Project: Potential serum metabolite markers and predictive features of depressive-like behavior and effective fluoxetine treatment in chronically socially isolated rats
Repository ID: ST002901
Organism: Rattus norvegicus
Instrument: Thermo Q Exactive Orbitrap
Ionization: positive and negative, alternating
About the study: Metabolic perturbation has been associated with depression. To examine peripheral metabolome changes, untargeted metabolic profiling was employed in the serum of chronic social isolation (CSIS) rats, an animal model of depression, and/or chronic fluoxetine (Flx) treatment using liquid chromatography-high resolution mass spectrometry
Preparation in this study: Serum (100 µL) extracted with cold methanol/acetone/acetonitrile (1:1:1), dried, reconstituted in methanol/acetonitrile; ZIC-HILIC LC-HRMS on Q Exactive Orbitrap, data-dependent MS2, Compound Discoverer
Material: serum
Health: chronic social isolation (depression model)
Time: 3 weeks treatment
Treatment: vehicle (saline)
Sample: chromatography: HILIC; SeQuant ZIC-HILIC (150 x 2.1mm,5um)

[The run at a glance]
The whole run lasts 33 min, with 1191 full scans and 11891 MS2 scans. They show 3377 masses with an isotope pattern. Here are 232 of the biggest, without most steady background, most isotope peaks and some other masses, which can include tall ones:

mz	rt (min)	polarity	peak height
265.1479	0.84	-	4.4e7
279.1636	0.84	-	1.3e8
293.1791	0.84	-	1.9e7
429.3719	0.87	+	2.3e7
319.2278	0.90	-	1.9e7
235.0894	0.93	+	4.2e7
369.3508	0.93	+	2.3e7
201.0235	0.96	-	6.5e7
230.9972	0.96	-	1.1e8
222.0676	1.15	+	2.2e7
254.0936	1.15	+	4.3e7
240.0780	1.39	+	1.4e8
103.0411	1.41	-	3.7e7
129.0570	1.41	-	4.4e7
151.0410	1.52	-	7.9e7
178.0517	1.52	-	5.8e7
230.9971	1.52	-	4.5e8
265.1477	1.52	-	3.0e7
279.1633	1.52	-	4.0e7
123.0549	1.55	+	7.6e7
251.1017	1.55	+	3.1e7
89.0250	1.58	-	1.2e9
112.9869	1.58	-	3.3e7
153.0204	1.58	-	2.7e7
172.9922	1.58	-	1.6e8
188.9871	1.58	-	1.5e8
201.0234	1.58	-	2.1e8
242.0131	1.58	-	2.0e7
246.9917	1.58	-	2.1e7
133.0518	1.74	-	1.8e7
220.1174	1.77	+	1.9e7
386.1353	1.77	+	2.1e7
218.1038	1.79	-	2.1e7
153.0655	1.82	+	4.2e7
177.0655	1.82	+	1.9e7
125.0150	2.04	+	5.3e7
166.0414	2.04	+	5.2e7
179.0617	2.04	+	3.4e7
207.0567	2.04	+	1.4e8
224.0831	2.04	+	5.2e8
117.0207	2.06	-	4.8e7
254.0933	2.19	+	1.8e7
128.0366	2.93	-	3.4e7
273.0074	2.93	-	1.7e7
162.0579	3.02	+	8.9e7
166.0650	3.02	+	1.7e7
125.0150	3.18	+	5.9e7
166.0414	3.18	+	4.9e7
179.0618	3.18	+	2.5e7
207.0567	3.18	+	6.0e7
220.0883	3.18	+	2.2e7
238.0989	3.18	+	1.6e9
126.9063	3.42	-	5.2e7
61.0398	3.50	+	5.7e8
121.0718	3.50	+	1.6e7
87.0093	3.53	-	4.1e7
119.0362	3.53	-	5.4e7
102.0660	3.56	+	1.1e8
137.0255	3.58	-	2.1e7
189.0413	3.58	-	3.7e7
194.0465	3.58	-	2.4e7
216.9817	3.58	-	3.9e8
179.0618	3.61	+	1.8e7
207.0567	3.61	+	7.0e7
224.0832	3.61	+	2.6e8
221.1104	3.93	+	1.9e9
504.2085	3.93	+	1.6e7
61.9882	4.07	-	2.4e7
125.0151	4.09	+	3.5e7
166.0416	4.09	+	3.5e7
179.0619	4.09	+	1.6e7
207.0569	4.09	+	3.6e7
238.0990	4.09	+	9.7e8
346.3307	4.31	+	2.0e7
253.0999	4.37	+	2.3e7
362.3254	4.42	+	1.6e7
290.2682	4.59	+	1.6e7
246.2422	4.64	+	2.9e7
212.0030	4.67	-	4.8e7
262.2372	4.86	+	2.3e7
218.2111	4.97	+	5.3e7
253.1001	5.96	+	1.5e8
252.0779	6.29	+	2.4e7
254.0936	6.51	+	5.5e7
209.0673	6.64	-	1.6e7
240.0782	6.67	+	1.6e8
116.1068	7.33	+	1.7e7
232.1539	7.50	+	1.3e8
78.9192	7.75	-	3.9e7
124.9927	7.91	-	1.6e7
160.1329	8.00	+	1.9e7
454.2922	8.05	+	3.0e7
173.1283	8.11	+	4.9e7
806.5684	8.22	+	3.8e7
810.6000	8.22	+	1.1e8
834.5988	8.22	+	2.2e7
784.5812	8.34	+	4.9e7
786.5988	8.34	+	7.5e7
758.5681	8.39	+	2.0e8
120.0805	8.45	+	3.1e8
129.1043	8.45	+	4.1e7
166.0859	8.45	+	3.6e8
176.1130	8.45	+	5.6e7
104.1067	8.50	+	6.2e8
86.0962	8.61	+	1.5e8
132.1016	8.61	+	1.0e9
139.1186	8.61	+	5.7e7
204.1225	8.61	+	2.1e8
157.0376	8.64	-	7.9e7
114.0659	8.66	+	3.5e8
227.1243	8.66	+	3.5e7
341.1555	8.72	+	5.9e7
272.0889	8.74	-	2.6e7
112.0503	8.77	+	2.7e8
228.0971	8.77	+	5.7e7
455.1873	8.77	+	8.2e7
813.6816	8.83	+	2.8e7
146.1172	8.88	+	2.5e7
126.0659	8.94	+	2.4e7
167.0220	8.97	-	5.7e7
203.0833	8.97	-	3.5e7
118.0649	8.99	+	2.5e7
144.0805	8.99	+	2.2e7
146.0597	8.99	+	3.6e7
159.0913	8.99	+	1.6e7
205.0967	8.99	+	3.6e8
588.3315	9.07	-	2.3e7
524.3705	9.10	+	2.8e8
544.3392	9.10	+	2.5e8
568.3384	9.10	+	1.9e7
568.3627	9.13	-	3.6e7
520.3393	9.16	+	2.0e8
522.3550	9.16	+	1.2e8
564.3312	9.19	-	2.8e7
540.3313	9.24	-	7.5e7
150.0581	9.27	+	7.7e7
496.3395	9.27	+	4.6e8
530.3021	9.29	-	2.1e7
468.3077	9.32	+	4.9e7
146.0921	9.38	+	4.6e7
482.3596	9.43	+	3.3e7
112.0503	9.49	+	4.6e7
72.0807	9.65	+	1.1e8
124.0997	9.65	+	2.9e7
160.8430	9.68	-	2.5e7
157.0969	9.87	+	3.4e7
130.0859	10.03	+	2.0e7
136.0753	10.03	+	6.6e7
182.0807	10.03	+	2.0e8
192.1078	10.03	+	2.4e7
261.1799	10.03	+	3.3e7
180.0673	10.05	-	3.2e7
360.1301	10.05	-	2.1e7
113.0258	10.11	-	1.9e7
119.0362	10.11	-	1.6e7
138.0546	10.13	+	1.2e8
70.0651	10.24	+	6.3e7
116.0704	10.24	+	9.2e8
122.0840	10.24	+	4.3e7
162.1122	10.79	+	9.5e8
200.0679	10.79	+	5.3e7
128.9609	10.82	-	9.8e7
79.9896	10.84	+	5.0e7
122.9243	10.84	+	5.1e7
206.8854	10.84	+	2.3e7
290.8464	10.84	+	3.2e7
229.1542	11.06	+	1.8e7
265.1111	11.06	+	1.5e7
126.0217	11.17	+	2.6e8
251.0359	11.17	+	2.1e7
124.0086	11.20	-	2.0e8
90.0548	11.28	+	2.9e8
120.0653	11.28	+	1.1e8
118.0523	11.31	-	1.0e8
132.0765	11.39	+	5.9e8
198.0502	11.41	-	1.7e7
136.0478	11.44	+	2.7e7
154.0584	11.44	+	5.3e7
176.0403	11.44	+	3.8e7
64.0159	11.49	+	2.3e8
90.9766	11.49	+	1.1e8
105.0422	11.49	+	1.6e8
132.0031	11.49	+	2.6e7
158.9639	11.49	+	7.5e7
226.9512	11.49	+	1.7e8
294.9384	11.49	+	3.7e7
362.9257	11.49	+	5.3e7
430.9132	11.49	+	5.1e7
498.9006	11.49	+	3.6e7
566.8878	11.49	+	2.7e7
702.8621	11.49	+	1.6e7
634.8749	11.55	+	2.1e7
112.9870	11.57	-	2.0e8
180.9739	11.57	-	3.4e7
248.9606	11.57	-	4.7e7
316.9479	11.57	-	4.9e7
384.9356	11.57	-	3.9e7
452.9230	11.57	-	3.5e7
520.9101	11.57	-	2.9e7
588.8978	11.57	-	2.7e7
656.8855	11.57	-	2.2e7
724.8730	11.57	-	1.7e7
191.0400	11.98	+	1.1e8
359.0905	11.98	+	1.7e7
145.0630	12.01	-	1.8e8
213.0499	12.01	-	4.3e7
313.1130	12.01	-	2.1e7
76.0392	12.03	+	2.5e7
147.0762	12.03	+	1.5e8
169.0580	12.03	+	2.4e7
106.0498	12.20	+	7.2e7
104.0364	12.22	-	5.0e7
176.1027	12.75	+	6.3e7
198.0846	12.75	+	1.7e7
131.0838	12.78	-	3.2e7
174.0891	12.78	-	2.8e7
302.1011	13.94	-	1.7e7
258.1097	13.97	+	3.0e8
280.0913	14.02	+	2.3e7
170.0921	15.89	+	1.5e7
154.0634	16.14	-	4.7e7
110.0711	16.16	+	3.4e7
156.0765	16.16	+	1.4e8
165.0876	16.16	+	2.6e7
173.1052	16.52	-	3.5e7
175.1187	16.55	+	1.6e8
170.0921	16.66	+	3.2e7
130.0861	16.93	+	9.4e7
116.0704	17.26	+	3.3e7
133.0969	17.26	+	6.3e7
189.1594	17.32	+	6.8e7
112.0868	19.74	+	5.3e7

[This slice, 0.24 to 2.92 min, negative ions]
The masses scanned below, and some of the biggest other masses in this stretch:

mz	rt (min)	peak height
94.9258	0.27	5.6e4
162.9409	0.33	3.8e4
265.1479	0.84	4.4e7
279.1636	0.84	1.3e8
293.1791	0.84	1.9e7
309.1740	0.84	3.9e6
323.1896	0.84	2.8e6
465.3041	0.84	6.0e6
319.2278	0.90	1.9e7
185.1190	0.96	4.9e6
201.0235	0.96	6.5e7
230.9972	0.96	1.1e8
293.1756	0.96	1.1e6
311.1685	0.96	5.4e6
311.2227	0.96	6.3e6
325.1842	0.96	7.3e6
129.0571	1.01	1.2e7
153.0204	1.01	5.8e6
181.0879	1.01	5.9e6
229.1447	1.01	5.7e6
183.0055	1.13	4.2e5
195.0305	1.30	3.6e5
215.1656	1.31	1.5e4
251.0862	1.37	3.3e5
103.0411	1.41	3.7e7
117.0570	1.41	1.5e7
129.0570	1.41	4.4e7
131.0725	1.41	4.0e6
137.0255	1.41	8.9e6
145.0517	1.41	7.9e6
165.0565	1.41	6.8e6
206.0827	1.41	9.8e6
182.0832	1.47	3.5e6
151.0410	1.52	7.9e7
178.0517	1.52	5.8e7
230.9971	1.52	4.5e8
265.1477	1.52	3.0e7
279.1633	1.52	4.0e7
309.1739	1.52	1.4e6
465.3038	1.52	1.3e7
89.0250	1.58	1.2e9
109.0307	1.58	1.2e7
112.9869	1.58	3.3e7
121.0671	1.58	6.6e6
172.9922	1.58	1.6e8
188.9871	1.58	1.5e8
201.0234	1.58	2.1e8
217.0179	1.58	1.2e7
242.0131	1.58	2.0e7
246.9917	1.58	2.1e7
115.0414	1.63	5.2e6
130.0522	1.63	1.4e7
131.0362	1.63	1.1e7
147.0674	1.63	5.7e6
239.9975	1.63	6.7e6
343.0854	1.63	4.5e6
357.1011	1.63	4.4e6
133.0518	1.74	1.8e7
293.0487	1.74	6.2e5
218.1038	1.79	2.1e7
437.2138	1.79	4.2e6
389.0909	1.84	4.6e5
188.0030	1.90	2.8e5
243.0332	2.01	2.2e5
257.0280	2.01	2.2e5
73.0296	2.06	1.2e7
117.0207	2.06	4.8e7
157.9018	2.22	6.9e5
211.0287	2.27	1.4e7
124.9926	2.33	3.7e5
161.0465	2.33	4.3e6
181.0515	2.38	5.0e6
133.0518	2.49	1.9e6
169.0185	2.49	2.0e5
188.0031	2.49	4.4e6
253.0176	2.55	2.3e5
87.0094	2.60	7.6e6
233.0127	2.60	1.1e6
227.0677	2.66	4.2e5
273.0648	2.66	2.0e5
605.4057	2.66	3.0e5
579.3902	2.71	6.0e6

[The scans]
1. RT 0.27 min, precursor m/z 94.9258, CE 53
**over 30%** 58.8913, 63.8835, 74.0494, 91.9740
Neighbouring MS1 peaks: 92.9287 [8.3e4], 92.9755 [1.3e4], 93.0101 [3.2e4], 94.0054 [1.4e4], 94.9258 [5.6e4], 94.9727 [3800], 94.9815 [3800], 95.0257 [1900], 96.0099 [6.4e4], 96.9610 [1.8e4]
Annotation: Likely inorganic or metal-containing ion.

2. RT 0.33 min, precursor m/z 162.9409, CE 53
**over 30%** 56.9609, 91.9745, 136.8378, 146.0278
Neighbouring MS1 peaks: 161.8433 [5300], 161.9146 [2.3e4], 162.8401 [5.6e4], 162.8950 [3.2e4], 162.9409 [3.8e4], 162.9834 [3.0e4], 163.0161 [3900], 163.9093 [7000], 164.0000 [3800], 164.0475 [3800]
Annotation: Likely inorganic or metal-containing ion. The spectrum may be mixed.

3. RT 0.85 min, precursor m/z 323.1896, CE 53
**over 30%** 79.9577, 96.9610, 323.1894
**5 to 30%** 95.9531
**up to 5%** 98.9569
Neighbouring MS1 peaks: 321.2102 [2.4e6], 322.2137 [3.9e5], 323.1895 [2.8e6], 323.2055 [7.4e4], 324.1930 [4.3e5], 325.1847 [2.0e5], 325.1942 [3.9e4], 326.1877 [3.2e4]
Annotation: C15H31O5S-; most likely C15H32O5S as [M-H]-. No structure assigned. Class: Organic sulfuric acids and derivatives.
Structure candidates for C15H32O5S [M-H]-, most likely first: 2-tridecoxyethyl hydrogen sulfate, CCCCCCCCCCCCCOCCOS(=O)(=O)O, p=61%; not listed, p=39%
Fragment ions: 323.1894 = C15H31O5S- precursor; 96.9610 = HO4S-

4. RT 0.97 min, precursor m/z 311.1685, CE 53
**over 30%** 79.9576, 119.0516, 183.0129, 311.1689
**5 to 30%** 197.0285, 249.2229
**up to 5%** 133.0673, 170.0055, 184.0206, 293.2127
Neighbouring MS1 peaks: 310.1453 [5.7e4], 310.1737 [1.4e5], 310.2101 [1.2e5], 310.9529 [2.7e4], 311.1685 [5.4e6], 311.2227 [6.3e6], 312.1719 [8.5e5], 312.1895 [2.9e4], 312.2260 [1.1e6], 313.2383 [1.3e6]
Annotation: C17H27O3S-; most likely C17H28O3S as [M-H]-. No structure assigned. Class: Benzene and substituted derivatives.
Structure candidates for C17H28O3S [M-H]-, most likely first: 4-undecan-3-ylbenzenesulfonic acid, CCCCCCCCC(CC)c1ccc(S(=O)(=O)O)cc1, p=13%; 4-undecan-6-ylbenzenesulfonic acid, CCCCCC(CCCCC)c1ccc(S(=O)(=O)O)cc1, p=11%; C11-LAS, CCCCCCC(CCCC)c1ccc(S(=O)(=O)O)cc1, p=7%; 4-undecan-2-ylbenzenesulfonic acid, CCCCCCCCCC(C)c1ccc(S(=O)(=O)O)cc1, p=7%; not listed, p=62%
Fragment ions: 311.1689 = C17H27O3S- precursor; 197.0285 = C9H9O3S-; 183.0129 = C8H7O3S-; 133.0673 = C9H9O-; 119.0516 = C8H7O-

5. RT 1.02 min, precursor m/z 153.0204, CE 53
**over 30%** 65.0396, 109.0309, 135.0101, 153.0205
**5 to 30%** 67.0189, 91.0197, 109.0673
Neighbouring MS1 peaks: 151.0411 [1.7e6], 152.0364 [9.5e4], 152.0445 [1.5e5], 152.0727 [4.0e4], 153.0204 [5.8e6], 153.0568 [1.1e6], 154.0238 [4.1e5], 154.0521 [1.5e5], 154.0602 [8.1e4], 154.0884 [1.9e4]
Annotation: C7H5O4-; most likely C7H6O4 as [M-H]-. No structure assigned.
Structure candidates for C7H6O4 [M-H]-, most likely first: 3,5-dihydroxybenzoic acid, O=C(O)c1cc(O)cc(O)c1, p=13%; 2,4-Dihydroxybenzoic acid, O=C(O)c1ccc(O)cc1O, p=8%; 2,6-Dihydroxybenzoic acid, O=C(O)c1c(O)cccc1O, p=7%; not listed, p=72%
Fragment ions: 153.0205 = C7H5O4- precursor; 109.0309 = C6H5O2- loss of CO2; 67.0189 = C4H3O- loss of C3H2O3; 65.0396 = C5H5- loss of C2O4

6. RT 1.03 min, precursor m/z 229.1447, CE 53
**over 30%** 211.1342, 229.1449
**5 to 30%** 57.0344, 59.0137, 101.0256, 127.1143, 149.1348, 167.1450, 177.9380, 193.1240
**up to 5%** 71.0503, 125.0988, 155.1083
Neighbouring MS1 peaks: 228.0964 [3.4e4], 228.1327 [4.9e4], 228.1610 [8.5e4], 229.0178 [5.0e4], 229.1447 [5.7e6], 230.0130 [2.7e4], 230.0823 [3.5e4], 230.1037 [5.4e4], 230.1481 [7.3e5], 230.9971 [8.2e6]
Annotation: The ion is C12H21O4-.
Fragment ions: 229.1449 = C12H21O4- precursor; 211.1342 = C12H19O3- loss of H2O; 193.1240 = C12H17O2- loss of 2 H2O; 167.1450 = C11H19O- loss of CH2O3; 155.1083 = C9H15O2- loss of C3H6O2; 149.1348 = C11H17- loss of CH4O4; 101.0256 = C4H5O3-; 71.0503 = C4H7O-; 59.0137 = C2H3O2-; 57.0344 = C3H5O-

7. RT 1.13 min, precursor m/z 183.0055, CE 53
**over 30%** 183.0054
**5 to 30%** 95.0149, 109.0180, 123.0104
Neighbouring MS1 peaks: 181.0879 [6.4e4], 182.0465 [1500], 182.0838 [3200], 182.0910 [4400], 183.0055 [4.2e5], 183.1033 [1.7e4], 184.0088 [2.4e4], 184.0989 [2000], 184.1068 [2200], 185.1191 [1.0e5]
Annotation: C6H3N2O5-; most likely C6H4N2O5 as [M-H]-. No structure assigned.
Structure candidates for C6H4N2O5 [M-H]-, most likely first: 2,4-Dinitrophenol, O=[N+]([O-])c1ccc(O)c([N+](=O)[O-])c1, p=24%; 2,6-dinitrophenol, O=[N+]([O-])c1cccc([N+](=O)[O-])c1O, p=12%; 2,5-dinitrophenol, O=[N+]([O-])c1ccc([N+](=O)[O-])c(O)c1, p=9%; 2,3-Dinitrophenol, O=[N+]([O-])c1cccc(O)c1[N+](=O)[O-], p=7%; 3,4-dinitrophenol, O=[N+]([O-])c1ccc(O)cc1[N+](=O)[O-], p=6%; not listed, p=42%
Fragment ions: 183.0054 = C6H3N2O5- precursor; 109.0180 = C5H3NO2-•; 95.0149 = C5H3O2- loss of CN2O3

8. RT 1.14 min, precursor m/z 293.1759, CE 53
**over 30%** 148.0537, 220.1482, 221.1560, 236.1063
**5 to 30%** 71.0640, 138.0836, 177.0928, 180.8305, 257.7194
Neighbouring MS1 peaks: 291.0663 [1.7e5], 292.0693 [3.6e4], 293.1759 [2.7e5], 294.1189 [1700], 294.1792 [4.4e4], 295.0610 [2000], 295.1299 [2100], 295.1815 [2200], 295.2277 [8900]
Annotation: C17H25O4-; most likely C17H26O4 as [M-H]-. No structure assigned.
Structure candidates for C17H26O4 [M-H]-, most likely first: CC(C)(C)C1=CC(O)(CCC(=O)O)C=C(C(C)(C)C)C1=O, p=32%; 2-(3,5-ditert-butyl-4-hydroxyphenoxy)propanoic acid, CC(Oc1cc(C(C)(C)C)c(O)c(C(C)(C)C)c1)C(=O)O, p=10%; not listed, p=58%
Fragment ions: 236.1063 = C13H16O4-•; 221.1560 = C14H21O2- loss of C3H4O2; 220.1482 = C14H20O2-•; 177.0928 = C11H13O2-; 148.0537 = C9H8O2-•

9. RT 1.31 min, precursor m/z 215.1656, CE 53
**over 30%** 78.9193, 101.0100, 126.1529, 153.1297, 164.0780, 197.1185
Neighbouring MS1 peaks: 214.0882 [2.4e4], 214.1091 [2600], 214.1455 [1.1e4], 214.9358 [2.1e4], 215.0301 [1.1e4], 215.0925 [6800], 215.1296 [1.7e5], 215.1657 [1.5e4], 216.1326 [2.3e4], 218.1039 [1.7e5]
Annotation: Best ion formula, uncertain: C12H23O3-. This scan alone may not settle the call. Some main peaks are unassigned, so the spectrum may be mixed. The spectrum may be mixed.

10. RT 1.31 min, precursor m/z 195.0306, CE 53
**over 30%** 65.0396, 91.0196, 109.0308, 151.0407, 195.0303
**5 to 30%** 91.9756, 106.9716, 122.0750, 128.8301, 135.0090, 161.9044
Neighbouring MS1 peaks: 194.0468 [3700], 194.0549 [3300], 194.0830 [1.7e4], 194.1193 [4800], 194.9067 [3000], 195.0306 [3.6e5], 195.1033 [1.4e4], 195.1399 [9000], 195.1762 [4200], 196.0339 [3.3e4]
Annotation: The ion is C9H7O5-.
Fragment ions: 195.0303 = C9H7O5- precursor; 151.0407 = C8H7O3- loss of CO2; 109.0308 = C6H5O2- loss of C3H2O3; 65.0396 = C5H5-

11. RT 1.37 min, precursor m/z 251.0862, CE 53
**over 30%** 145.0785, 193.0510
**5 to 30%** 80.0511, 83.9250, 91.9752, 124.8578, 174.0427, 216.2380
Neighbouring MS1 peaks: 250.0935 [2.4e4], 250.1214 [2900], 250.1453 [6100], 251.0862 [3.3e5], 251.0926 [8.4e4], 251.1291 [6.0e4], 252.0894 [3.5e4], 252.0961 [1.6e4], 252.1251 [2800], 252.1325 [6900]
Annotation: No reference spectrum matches. No formula scored well.

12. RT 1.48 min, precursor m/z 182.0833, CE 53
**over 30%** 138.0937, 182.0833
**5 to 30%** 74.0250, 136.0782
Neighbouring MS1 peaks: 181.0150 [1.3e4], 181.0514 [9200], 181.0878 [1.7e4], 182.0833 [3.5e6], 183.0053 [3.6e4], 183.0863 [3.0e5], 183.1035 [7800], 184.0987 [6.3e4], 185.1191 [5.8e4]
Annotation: The ion is C9H12NO3-.
Fragment ions: 182.0833 = C9H12NO3- precursor; 138.0937 = C8H12NO- loss of CO2; 136.0782 = C8H10NO- loss of CH2O2; 74.0250 = C2H4NO2-

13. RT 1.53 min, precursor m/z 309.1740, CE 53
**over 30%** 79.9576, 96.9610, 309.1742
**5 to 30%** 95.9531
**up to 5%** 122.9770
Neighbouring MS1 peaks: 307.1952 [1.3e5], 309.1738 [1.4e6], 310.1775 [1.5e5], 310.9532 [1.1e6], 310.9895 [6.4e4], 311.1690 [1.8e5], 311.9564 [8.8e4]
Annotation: C14H29O5S-; most likely C14H30O5S as [M-H]-. No structure assigned. Class: Organic sulfuric acids and derivatives.
Fragment ions: 309.1742 = C14H29O5S- precursor; 96.9610 = HO4S-

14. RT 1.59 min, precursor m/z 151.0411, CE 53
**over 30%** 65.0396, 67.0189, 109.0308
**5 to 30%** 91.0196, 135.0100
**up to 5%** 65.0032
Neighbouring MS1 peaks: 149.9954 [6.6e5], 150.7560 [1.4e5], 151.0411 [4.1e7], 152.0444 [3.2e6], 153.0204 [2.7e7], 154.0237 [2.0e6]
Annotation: The ion is C8H7O3-.
Fragment ions: 109.0308 = C6H5O2- loss of C2H2O; 67.0189 = C4H3O- loss of C4H4O2; 65.0396 = C5H5- loss of C3H2O3

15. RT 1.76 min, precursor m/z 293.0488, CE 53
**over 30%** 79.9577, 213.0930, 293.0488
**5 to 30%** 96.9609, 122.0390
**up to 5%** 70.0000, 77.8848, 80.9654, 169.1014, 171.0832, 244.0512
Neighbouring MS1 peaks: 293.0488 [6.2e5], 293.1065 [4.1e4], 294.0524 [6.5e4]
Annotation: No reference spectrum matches. Ranked ion formulas (unconfirmed): C14H13O5S- 0.13. Losses from the precursor: SO3 to 213.0930.

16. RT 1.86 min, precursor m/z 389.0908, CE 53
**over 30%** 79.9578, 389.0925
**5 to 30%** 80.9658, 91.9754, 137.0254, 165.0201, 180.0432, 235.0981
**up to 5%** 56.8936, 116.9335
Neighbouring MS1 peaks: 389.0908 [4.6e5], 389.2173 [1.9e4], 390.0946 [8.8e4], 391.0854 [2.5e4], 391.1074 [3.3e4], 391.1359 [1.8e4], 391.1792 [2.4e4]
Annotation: C16H21O9S-; most likely C15H20O7S as [M+HCOO]-. No structure assigned. This ion alone may not settle the call.
Fragment ions: 389.0925 = C16H21O9S- precursor; 235.0981 = C13H15O4-; 165.0201 = C8H5O4-; 137.0254 = C7H5O3-; 80.9658 = HO3S-

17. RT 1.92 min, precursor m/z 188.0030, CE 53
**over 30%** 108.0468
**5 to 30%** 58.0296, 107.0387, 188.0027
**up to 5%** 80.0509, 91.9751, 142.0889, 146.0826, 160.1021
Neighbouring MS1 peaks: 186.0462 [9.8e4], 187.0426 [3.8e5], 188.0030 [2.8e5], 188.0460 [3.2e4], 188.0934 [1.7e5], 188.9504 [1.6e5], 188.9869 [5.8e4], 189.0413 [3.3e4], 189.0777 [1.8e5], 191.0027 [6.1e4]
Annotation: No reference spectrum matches. No formula scored well. Losses from the precursor: SO3 to 108.0468.

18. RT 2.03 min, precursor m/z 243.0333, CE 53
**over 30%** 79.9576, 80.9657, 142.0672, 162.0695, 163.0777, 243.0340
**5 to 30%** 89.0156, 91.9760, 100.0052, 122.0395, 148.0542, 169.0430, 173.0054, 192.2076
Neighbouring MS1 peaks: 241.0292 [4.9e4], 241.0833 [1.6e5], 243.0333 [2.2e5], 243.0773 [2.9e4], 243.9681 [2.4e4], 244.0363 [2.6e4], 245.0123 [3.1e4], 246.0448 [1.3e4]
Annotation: C10H11O5S-; most likely C10H12O5S as [M-H]-. No structure assigned. Class: Organic sulfuric acids and derivatives.
Fragment ions: 243.0340 = C10H11O5S- precursor; 163.0777 = C10H11O2- loss of SO3; 162.0695 = C10H10O2-•; 148.0542 = C9H8O2-•; 80.9657 = HO3S-

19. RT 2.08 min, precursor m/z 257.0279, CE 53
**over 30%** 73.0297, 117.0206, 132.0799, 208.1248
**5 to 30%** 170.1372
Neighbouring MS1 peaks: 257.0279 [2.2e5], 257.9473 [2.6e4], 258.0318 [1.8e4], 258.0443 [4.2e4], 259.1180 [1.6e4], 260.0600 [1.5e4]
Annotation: The ion is C8H10NaO8-. This ion alone may not settle the call.
Fragment ions: 117.0206 = C4H5O4-; 73.0297 = C3H5O2-

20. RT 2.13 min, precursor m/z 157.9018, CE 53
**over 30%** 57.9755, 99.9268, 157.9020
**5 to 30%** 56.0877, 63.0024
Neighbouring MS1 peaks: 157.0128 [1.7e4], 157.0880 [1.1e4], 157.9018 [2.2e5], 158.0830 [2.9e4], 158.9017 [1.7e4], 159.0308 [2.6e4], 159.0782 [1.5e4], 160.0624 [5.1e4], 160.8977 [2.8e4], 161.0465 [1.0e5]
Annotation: Likely inorganic or metal-containing ion.

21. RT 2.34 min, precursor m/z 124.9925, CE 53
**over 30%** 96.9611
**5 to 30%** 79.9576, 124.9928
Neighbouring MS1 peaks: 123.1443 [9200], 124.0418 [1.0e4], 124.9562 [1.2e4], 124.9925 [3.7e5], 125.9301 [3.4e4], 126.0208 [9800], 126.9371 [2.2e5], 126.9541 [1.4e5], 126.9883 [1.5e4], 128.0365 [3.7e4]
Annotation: Likely inorganic or metal-containing ion.

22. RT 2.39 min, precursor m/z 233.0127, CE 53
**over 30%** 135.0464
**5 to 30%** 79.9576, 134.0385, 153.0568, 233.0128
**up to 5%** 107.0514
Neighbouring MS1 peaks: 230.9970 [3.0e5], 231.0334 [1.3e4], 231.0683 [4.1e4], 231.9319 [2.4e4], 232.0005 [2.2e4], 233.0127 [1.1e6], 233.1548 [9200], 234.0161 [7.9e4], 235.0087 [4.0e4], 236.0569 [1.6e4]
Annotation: C8H9O6S-; most likely C8H10O6S as [M-H]-. No structure assigned. Class: Organic sulfuric acids and derivatives.
Structure candidates for C8H10O6S [M-H]-, most likely first: CC(O)c1ccc(O)c(OS(=O)(=O)O)c1 (in silico), p=13%; CC(O)c1ccc(OS(=O)(=O)O)c(O)c1 (in silico), p=4%; not listed, p=83%
Fragment ions: 233.0128 = C8H9O6S- precursor; 153.0568 = C8H9O3- loss of SO3; 135.0464 = C8H7O2- loss of H2O4S; 134.0385 = C8H6O2-•

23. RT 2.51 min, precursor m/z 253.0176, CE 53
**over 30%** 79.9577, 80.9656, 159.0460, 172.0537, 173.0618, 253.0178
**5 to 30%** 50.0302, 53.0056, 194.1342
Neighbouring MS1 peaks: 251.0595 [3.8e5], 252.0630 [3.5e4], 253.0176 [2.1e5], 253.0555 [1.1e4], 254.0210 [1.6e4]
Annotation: C11H9O5S-; most likely C11H10O5S as [M-H]-. No structure assigned. Class: Naphthalenes.
Structure candidates for C11H10O5S [M-H]-, most likely first: Cc1cc(OS(=O)(=O)O)c2ccccc2c1O (in silico), p=15%; 1,4-dihydroxy-3-methylnaphthalene-2-sulfonic acid, Cc1c(S(=O)(=O)O)c(O)c2ccccc2c1O, p=6%; menadione sulfonic acid, CC1(S(=O)(=O)O)CC(=O)c2ccccc2C1=O, p=4%; (4-hydroxy-2-methylnaphthalen-1-yl) hydrogen sulfate, Cc1cc(O)c2ccccc2c1OS(=O)(=O)O (in silico), p=3%; not listed, p=72%
Fragment ions: 253.0178 = C11H9O5S- precursor; 173.0618 = C11H9O2- loss of SO3; 172.0537 = C11H8O2-•; 159.0460 = C10H7O2- loss of CH2O3S; 80.9656 = HO3S-

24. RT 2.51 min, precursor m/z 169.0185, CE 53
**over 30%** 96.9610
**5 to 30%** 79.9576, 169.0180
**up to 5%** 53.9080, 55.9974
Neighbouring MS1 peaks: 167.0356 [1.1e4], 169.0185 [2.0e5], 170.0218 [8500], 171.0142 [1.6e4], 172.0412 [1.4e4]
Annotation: Best ion formula, uncertain: C4H11O3P2-.

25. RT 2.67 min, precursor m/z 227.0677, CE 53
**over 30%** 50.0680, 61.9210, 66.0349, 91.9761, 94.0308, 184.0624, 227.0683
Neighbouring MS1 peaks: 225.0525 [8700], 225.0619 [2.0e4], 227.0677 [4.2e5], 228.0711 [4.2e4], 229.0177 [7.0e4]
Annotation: [M-H]- of C9H12N2O5; a weak lead is deoxyuridine, O=c1ccn(C2CC(O)C(CO)O2)c(=O)[nH]1 or something close to it.
Structure candidates for C9H12N2O5 [M-H]-, most likely first: deoxyuridine, O=c1ccn(C2CC(O)C(CO)O2)c(=O)[nH]1, p=26%; O=c1ccn(C2COC(CO)C2O)c(=O)[nH]1, p=4%; not listed, p=70%
Fragment ions: 227.0683 = C9H11N2O5- precursor; 184.0624 = C8H10NO4- loss of HNCO; 94.0308 = C5H4NO-; 66.0349 = C4H4N-

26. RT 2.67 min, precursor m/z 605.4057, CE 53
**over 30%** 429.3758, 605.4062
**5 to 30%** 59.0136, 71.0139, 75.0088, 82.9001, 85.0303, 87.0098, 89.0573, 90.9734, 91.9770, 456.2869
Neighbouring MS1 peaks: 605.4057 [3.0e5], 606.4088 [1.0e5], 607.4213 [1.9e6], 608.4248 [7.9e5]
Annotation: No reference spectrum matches. No formula scored well. Losses from the precursor: C6H8O6 to 429.3758.

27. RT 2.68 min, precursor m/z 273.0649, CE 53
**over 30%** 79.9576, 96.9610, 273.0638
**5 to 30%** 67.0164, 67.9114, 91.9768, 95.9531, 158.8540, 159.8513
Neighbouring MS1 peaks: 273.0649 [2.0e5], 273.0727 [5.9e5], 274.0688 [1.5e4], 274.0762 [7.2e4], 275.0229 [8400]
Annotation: Likely calcium adduct ion: CaC10H17O6-. The spectrum may be mixed.

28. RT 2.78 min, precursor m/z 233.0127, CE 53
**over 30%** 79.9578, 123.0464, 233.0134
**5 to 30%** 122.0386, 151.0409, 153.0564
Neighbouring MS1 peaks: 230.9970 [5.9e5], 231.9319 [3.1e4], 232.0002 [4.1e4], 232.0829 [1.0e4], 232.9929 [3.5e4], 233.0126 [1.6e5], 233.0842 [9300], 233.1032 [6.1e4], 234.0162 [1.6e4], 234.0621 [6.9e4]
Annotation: C8H9O6S-; most likely C8H10O6S as [M-H]-. No structure assigned. Class: Organic sulfuric acids and derivatives.
Structure candidates for C8H10O6S [M-H]-, most likely first: 2-(3,5-Dihydroxyphenyl)ethanol sulfate, O=S(=O)(O)Oc1cc(O)cc(CCO)c1, p=27%; Hydroxytyrosol 3'-sulfate, O=S(=O)(O)Oc1cc(CCO)ccc1O, p=12%; [3-(1,2-dihydroxyethyl)phenyl] hydrogen sulfate, O=S(=O)(O)Oc1cccc(C(O)CO)c1, p=8%; Hydroxy Tyrosol 4-Sulfate, O=S(=O)(O)Oc1ccc(CCO)cc1O, p=5%; not listed, p=48%
Fragment ions: 233.0134 = C8H9O6S- precursor; 153.0564 = C8H9O3- loss of SO3; 151.0409 = C8H7O3- loss of H2O3S; 123.0464 = C7H7O2-; 122.0386 = C7H6O2-•

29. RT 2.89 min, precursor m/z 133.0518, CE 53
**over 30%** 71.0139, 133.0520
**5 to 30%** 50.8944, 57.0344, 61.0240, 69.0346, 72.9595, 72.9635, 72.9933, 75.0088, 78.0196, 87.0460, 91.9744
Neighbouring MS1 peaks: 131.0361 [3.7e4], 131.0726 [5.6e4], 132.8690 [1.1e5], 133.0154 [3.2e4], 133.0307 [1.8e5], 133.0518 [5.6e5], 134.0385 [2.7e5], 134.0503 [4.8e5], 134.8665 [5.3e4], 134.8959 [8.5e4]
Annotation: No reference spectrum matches. No formula scored well. Losses from the precursor: CH2O2 to 87.0460.

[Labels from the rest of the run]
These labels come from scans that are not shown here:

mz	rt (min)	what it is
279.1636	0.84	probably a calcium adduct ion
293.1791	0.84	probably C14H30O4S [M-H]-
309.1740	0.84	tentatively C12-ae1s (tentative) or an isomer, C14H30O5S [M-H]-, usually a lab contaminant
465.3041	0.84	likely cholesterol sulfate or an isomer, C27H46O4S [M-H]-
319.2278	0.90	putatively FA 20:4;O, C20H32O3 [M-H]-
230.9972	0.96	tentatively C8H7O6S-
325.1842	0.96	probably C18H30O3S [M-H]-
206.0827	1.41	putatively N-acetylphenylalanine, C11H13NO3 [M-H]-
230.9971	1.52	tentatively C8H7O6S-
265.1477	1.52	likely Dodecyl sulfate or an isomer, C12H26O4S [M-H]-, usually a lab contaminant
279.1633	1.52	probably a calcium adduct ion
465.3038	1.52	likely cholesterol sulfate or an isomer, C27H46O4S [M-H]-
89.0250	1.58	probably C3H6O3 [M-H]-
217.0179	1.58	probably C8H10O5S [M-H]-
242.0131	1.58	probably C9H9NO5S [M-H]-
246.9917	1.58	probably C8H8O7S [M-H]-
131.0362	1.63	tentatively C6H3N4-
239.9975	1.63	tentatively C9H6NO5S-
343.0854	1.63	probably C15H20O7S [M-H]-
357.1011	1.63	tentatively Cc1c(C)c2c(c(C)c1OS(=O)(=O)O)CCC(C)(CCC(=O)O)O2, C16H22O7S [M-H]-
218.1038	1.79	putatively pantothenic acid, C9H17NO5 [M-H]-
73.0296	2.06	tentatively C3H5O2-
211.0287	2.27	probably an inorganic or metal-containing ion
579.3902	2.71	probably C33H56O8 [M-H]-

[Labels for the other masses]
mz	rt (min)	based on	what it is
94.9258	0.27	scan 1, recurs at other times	probably an inorganic or metal-containing ion (perhaps background, or a peak's tail)
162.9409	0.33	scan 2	probably an inorganic or metal-containing ion
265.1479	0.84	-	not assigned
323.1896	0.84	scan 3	probably C15H32O5S [M-H]-
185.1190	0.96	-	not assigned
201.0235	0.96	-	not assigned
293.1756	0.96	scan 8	probably C17H26O4 [M-H]-
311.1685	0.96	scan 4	probably C17H28O3S [M-H]-
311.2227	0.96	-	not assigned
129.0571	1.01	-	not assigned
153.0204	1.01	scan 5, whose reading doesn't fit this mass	not assigned
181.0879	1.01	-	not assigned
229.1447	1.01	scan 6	C12H21O4-
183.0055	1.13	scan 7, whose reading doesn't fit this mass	not assigned
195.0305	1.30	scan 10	C9H7O5-
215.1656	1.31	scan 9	tentatively C12H23O3- (the spectrum may be mixed)
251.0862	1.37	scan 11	not assigned
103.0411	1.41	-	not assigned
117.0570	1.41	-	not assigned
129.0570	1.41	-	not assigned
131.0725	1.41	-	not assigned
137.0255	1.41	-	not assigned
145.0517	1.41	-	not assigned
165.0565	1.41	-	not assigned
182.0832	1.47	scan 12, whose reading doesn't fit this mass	not assigned
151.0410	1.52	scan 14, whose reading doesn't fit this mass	not assigned
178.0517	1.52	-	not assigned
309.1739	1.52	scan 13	probably C14H30O5S [M-H]-
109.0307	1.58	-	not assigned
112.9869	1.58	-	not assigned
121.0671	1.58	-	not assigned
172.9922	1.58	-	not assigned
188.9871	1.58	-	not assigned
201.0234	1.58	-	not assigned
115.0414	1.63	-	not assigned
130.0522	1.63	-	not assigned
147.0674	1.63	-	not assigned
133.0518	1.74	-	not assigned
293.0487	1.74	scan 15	not assigned
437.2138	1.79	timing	probably [2M-H]- of the molecule that gives 218.1038 (putatively pantothenic acid)
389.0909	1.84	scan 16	probably C15H20O7S [M+HCOO]-
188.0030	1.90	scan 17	not assigned
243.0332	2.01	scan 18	probably C10H12O5S [M-H]-
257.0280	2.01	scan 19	probably C8H10NaO8-
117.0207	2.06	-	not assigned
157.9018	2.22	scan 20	probably an inorganic or metal-containing ion
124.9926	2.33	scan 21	probably an inorganic or metal-containing ion
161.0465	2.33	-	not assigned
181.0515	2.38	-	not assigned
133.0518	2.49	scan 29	not assigned
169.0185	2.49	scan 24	tentatively C4H11O3P2-
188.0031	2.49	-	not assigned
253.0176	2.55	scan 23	probably C11H10O5S [M-H]-
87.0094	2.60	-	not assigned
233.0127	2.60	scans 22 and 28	probably C8H10O6S [M-H]-
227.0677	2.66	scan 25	tentatively deoxyuridine or an isomer, C9H12N2O5 [M-H]-
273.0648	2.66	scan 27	probably a calcium adduct ion
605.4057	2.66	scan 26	not assigned

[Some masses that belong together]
- At 1.79 min, 2 masses probably come from one molecule, putatively pantothenic acid (C9H17NO5): 218.1038 [M-H]- and 437.2138 [2M-H]-.